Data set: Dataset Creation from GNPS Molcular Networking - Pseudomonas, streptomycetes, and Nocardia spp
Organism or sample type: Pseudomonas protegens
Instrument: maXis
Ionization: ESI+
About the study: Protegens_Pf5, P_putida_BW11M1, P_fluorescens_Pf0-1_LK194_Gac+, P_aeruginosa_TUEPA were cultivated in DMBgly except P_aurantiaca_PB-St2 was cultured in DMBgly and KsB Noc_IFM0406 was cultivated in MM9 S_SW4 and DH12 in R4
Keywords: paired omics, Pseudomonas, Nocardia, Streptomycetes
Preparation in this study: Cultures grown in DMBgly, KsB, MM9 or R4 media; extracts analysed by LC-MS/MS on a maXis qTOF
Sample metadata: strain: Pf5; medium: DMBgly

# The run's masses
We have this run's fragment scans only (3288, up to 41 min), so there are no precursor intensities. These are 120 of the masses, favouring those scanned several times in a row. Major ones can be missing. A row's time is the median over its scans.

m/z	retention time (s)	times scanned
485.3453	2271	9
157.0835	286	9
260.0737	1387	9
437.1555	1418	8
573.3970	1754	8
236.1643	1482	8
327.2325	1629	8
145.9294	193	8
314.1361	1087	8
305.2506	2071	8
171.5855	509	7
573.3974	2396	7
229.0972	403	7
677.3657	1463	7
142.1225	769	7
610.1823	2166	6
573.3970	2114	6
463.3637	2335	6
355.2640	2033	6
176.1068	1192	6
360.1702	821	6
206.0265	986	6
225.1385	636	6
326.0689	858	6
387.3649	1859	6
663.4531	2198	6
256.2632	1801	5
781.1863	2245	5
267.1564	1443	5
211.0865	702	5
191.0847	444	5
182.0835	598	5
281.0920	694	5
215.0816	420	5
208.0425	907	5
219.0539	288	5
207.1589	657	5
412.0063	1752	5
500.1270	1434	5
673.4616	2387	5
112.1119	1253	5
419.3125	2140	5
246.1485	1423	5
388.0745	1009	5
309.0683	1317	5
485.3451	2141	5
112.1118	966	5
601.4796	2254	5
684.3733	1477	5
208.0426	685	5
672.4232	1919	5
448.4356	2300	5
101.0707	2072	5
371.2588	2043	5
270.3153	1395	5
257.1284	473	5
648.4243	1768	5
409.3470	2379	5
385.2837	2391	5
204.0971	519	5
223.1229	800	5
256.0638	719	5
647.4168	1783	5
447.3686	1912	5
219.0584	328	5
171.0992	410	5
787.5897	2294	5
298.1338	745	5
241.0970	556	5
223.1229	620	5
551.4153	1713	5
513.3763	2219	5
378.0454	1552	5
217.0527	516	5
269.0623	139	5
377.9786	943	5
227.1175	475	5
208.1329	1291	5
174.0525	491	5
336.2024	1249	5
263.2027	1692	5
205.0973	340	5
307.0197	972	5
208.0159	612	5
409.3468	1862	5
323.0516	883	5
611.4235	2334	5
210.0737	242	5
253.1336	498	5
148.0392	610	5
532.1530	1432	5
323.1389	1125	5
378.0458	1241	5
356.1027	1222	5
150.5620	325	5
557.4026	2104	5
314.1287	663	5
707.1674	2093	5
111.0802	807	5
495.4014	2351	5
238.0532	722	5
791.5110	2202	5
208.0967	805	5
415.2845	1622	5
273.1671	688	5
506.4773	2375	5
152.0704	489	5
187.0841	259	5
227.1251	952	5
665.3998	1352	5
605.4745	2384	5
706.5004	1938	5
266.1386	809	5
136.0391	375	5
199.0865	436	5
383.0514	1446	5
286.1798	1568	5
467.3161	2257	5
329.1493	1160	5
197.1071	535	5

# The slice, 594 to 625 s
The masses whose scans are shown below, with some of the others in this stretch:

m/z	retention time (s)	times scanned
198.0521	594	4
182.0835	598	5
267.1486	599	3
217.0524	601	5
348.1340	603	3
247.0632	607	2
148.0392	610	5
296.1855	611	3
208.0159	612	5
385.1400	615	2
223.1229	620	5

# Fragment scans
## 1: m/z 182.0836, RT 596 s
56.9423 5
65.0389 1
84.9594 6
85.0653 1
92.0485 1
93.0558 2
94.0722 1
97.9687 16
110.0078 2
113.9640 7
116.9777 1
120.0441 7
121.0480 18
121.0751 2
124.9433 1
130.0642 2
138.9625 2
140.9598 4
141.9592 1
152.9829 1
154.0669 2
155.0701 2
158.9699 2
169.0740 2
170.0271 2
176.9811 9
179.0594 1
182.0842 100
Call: By mass alone: 85.0653 C5H9O+. No formula scored well. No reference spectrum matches.

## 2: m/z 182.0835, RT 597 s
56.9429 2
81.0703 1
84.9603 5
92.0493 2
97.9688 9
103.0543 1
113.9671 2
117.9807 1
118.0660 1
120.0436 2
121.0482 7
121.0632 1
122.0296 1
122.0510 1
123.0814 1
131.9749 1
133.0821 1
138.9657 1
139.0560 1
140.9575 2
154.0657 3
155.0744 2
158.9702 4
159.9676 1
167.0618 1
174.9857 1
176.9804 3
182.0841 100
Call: By mass alone: 103.0543 C8H7+, 81.0703 C6H9+. No formula scored well. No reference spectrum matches.

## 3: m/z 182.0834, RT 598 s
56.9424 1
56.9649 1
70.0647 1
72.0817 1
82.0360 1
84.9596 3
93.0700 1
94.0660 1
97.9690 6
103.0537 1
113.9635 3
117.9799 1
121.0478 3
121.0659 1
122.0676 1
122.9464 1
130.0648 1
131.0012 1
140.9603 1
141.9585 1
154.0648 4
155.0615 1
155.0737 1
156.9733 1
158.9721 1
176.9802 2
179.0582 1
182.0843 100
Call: Mass differences fit HCN to 155.0737. No formula scored well. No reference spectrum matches.

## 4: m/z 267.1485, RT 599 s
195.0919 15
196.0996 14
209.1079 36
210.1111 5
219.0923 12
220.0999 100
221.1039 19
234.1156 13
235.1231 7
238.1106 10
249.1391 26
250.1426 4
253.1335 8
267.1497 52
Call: The ion is C17H19N2O+. Confidence 1.00.
Fragment ions:
  195.0919 C13H11N2+ (loss of C4H8O)
  196.0996 C13H12N2+•
  209.1079 C14H13N2+ (loss of C3H6O)
  219.0923 C15H11N2+
  220.0999 C15H12N2+•
  234.1156 C16H14N2+•
  235.1231 C16H15N2+ (loss of CH4O)
  249.1391 C17H17N2+ (loss of H2O)
  253.1335 C16H17N2O+ (loss of CH2)
  267.1497 C17H19N2O+ (precursor)

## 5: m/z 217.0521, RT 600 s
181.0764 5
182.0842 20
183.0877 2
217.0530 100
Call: Likely formula C12H9ClN2 ([M+H]+, ion C12H10ClN2+). Confidence 0.93.
Fragment ions:
  181.0764 C12H9N2+ (loss of HCl)
  182.0842 C12H10N2+•
  217.0530 C12H10ClN2+ (precursor)
Structure candidates for C12H9ClN2 [M+H]+, most likely first:
  6-chloro-1-methyl-9H-pyrido[3,4-b]indole, Cc1nccc2c1[nH]c1ccc(Cl)cc12: 0.16
  ClCc1nccc2c1[nH]c1ccccc12 (in silico): 0.11
  7-chloro-1-methyl-9H-pyrido[3,4-b]indole, Cc1nccc2c1[nH]c1cc(Cl)ccc12: 0.08
  3-chloro-1-methyl-9H-pyrido[3,4-b]indole, Cc1nc(Cl)cc2c1[nH]c1ccccc12: 0.03
  not listed: 0.62

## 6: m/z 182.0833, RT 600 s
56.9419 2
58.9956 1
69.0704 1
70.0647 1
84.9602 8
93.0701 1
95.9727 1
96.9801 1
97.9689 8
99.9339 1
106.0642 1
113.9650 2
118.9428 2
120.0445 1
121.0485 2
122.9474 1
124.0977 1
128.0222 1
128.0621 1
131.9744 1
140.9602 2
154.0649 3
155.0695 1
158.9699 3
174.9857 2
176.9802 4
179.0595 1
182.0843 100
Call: By mass alone: 93.0701 C7H9+, 69.0704 C5H9+. No formula scored well. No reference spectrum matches.

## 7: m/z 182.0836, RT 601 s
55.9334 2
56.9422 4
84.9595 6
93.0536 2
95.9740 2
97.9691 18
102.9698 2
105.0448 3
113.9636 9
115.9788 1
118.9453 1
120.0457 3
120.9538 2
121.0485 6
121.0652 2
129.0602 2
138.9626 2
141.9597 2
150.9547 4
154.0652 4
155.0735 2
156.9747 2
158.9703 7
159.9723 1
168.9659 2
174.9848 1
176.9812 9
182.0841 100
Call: By mass alone: 121.0652 C8H9O+. No formula scored well. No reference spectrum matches.

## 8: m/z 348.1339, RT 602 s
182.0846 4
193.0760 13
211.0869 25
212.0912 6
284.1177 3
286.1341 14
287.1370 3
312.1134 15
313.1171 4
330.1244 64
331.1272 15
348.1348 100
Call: Likely formula C20H17N3O3 ([M+H]+, ion C20H18N3O3+). Confidence 0.86.
Fragment ions:
  193.0760 C13H9N2+
  211.0869 C13H11N2O+
  284.1177 C19H14N3+ (loss of CH2O2 + H2O)
  286.1341 C19H16N3+ (loss of CH2O3)
  312.1134 C20H14N3O+ (loss of 2 H2O)
  330.1244 C20H16N3O2+ (loss of H2O)
  348.1348 C20H18N3O3+ (precursor)

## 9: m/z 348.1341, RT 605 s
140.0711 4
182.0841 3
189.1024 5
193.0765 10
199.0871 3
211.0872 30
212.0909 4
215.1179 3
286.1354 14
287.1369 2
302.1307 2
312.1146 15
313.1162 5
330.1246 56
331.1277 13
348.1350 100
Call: Likely formula C20H17N3O3 ([M+H]+, ion C20H18N3O3+). Confidence 0.86.
Fragment ions:
  140.0711 C7H10NO2+
  189.1024 C11H13N2O+
  193.0765 C13H9N2+
  199.0871 C12H11N2O+
  211.0872 C13H11N2O+
  286.1354 C19H16N3+ (loss of CH2O3)
  312.1146 C20H14N3O+ (loss of 2 H2O)
  330.1246 C20H16N3O2+ (loss of H2O)
  348.1350 C20H18N3O3+ (precursor)

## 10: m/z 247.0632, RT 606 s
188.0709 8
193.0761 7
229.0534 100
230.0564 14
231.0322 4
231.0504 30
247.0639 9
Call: Likely formula C13H11ClN2O ([M+H]+, ion C13H12ClN2O+). Confidence 0.97.
Fragment ions:
  193.0761 C13H9N2+
  229.0534 C13H10ClN2+ (loss of H2O)
  231.0322 C12H8ClN2O+ (loss of CH4)
  247.0639 C13H12ClN2O+ (precursor)

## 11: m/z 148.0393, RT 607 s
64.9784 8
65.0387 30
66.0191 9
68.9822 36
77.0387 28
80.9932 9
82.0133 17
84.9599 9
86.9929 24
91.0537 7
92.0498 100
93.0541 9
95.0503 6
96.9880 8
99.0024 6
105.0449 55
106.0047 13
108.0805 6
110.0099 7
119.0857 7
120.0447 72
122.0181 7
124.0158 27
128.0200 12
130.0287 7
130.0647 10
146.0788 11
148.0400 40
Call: Likely formula C8H5NO2 ([M+H]+, ion C8H6NO2+). Confidence 0.90.
Fragment ions:
  65.0387 C5H5+ (loss of C3HNO2)
  77.0387 C6H5+ (loss of C2HNO2)
  92.0498 C6H6N+ (loss of C2O2)
  120.0447 C7H6NO+ (loss of CO)
  148.0400 C8H6NO2+ (precursor)
Structure candidates for C8H5NO2 [M+H]+, most likely first:
  Isatin, O=C1C(O)=Nc2ccccc21: 0.14
  2-isocyanatobenzaldehyde, O=C=Nc1ccccc1C=O: 0.03
  not listed: 0.83

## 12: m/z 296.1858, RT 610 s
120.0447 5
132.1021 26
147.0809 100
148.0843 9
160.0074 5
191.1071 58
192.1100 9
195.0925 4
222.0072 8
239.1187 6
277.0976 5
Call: By mass alone: 132.1021 C6H14NO2+. Candidate ion formulas, none certain: C16H26NO4+ 0.49. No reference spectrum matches.

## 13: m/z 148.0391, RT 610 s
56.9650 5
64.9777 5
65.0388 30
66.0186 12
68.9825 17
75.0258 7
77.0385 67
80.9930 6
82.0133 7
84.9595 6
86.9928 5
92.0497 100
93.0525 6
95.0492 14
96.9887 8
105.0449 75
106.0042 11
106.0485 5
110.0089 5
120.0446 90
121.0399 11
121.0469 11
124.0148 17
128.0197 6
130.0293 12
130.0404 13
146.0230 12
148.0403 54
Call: Likely formula C8H5NO2 ([M+H]+, ion C8H6NO2+). Confidence 0.91.
Fragment ions:
  65.0388 C5H5+ (loss of C3HNO2)
  77.0385 C6H5+ (loss of C2HNO2)
  92.0497 C6H6N+ (loss of C2O2)
  120.0446 C7H6NO+ (loss of CO)
  148.0403 C8H6NO2+ (precursor)
Structure candidates for C8H5NO2 [M+H]+, most likely first:
  Isatin, O=C1C(O)=Nc2ccccc21: 0.15
  2-isocyanatobenzaldehyde, O=C=Nc1ccccc1C=O: 0.03
  not listed: 0.82

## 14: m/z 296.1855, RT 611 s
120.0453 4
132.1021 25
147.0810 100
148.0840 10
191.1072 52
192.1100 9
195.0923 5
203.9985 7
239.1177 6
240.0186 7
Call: Likely formula C16H25NO4 ([M+H]+, ion C16H26NO4+). Confidence 0.87. Likely class: Benzene and substituted derivatives.
Fragment ions:
  120.0453 C7H6NO+
  132.1021 C6H14NO2+
  147.0810 C10H11O+
  191.1072 C12H15O2+
Structure candidates for C16H25NO4 [M+H]+, most likely first:
  Cc1cc(C)c(C(=O)OCCN(CCO)CCO)c(C)c1 (in silico): 0.19
  not listed: 0.81

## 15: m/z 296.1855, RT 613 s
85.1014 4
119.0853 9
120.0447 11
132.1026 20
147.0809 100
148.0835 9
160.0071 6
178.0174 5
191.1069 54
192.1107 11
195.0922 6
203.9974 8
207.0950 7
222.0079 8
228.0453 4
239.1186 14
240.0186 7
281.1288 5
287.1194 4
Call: Candidate ion formulas, none certain: C16H26NO4+ 0.55. Under C16H26NO4+: fragments: 191.1069 C12H15O2+, 147.0809 C10H11O+, 132.1026 C6H14NO2+, 120.0447 C7H6NO+, 119.0853 C9H11+, 85.1014 C6H13+. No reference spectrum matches.

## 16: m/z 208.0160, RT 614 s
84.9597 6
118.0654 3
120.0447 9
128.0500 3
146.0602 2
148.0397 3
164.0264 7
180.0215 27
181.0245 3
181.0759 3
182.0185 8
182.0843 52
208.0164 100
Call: Mass differences fit CO to 180.0215, CO2 to 164.0264. No formula scored well. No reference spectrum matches.

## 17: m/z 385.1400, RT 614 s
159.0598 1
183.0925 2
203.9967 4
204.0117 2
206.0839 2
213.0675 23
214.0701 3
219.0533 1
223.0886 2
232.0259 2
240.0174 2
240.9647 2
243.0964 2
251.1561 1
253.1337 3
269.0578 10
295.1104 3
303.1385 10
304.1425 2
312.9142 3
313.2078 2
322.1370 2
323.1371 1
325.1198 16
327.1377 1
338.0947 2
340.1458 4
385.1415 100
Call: Tentative composition C23H22NaO4+. Confidence 0.54.
Fragment ions:
  269.0578 C17H10NaO2+
  295.1104 C20H16NaO+ (loss of C3H6O3)
  303.1385 C21H19O2+ (loss of C2H3NaO2)
  325.1198 C21H18NaO2+ (loss of C2H4O2)
  327.1377 C23H19O2+
  385.1415 C23H22NaO4+ (precursor)

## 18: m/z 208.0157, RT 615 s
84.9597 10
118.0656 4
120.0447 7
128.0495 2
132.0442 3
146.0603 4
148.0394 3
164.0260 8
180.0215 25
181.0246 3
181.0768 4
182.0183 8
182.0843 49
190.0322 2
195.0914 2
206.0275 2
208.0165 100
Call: Mass differences fit CO to 180.0215, CO2 to 164.0260. No formula scored well. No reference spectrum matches.

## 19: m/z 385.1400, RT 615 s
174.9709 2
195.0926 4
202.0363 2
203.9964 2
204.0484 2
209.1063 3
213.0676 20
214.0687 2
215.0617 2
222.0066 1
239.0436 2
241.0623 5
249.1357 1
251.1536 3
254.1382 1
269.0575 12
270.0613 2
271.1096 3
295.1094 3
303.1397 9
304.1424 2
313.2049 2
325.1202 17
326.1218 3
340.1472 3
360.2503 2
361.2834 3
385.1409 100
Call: Tentative composition C23H22NaO4+. Confidence 0.51.
Fragment ions:
  241.0623 C16H10NaO+
  269.0575 C17H10NaO2+
  271.1096 C18H16NaO+
  295.1094 C20H16NaO+ (loss of C3H6O3)
  325.1202 C21H18NaO2+ (loss of C2H4O2)
  385.1409 C23H22NaO4+ (precursor)

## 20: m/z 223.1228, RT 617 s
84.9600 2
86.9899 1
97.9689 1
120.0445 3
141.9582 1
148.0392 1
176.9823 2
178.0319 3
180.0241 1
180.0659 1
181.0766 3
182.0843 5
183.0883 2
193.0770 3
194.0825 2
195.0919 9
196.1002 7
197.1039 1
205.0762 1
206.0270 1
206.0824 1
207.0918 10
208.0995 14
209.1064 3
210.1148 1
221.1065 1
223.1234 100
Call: The ion is C15H15N2+. Confidence 0.99.
Fragment ions:
  181.0766 C12H9N2+ (loss of C3H6)
  182.0843 C12H10N2+•
  193.0770 C13H9N2+ (loss of C2H6)
  195.0919 C13H11N2+ (loss of C2H4)
  196.1002 C13H12N2+•
  207.0918 C14H11N2+ (loss of CH4)
  208.0995 C14H12N2+•
  223.1234 C15H15N2+ (precursor)

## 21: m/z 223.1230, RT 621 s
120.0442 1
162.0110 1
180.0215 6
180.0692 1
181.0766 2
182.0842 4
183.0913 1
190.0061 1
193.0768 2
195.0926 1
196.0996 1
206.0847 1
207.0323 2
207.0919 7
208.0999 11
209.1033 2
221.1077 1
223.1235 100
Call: Tentative composition C15H15N2+. Confidence 0.84.
Fragment ions:
  181.0766 C12H9N2+ (loss of C3H6)
  182.0842 C12H10N2+•
  183.0913 C12H11N2+ (loss of C3H4)
  193.0768 C13H9N2+ (loss of C2H6)
  195.0926 C13H11N2+ (loss of C2H4)
  207.0919 C14H11N2+ (loss of CH4)
  208.0999 C14H12N2+•
  223.1235 C15H15N2+ (precursor)

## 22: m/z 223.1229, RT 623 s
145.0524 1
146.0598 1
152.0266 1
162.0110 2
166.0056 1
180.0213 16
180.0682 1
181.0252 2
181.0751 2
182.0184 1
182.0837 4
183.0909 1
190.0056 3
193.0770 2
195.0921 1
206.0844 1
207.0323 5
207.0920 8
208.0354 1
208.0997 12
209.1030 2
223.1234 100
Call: Tentative composition C15H15N2+.

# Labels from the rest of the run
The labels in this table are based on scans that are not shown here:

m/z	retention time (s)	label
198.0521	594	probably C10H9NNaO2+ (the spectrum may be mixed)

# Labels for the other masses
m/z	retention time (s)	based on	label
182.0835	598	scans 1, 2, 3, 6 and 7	no label
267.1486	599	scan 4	C17H19N2O+
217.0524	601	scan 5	probably C12H9ClN2 [M+H]+
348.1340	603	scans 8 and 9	probably C20H17N3O3 [M+H]+
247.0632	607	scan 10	probably C13H11ClN2O [M+H]+
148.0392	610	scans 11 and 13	probably C8H5NO2 [M+H]+
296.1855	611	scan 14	probably C16H25NO4 [M+H]+
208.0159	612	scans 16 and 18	no label
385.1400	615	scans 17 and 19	tentatively C23H22NaO4+
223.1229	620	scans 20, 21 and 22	C15H15N2+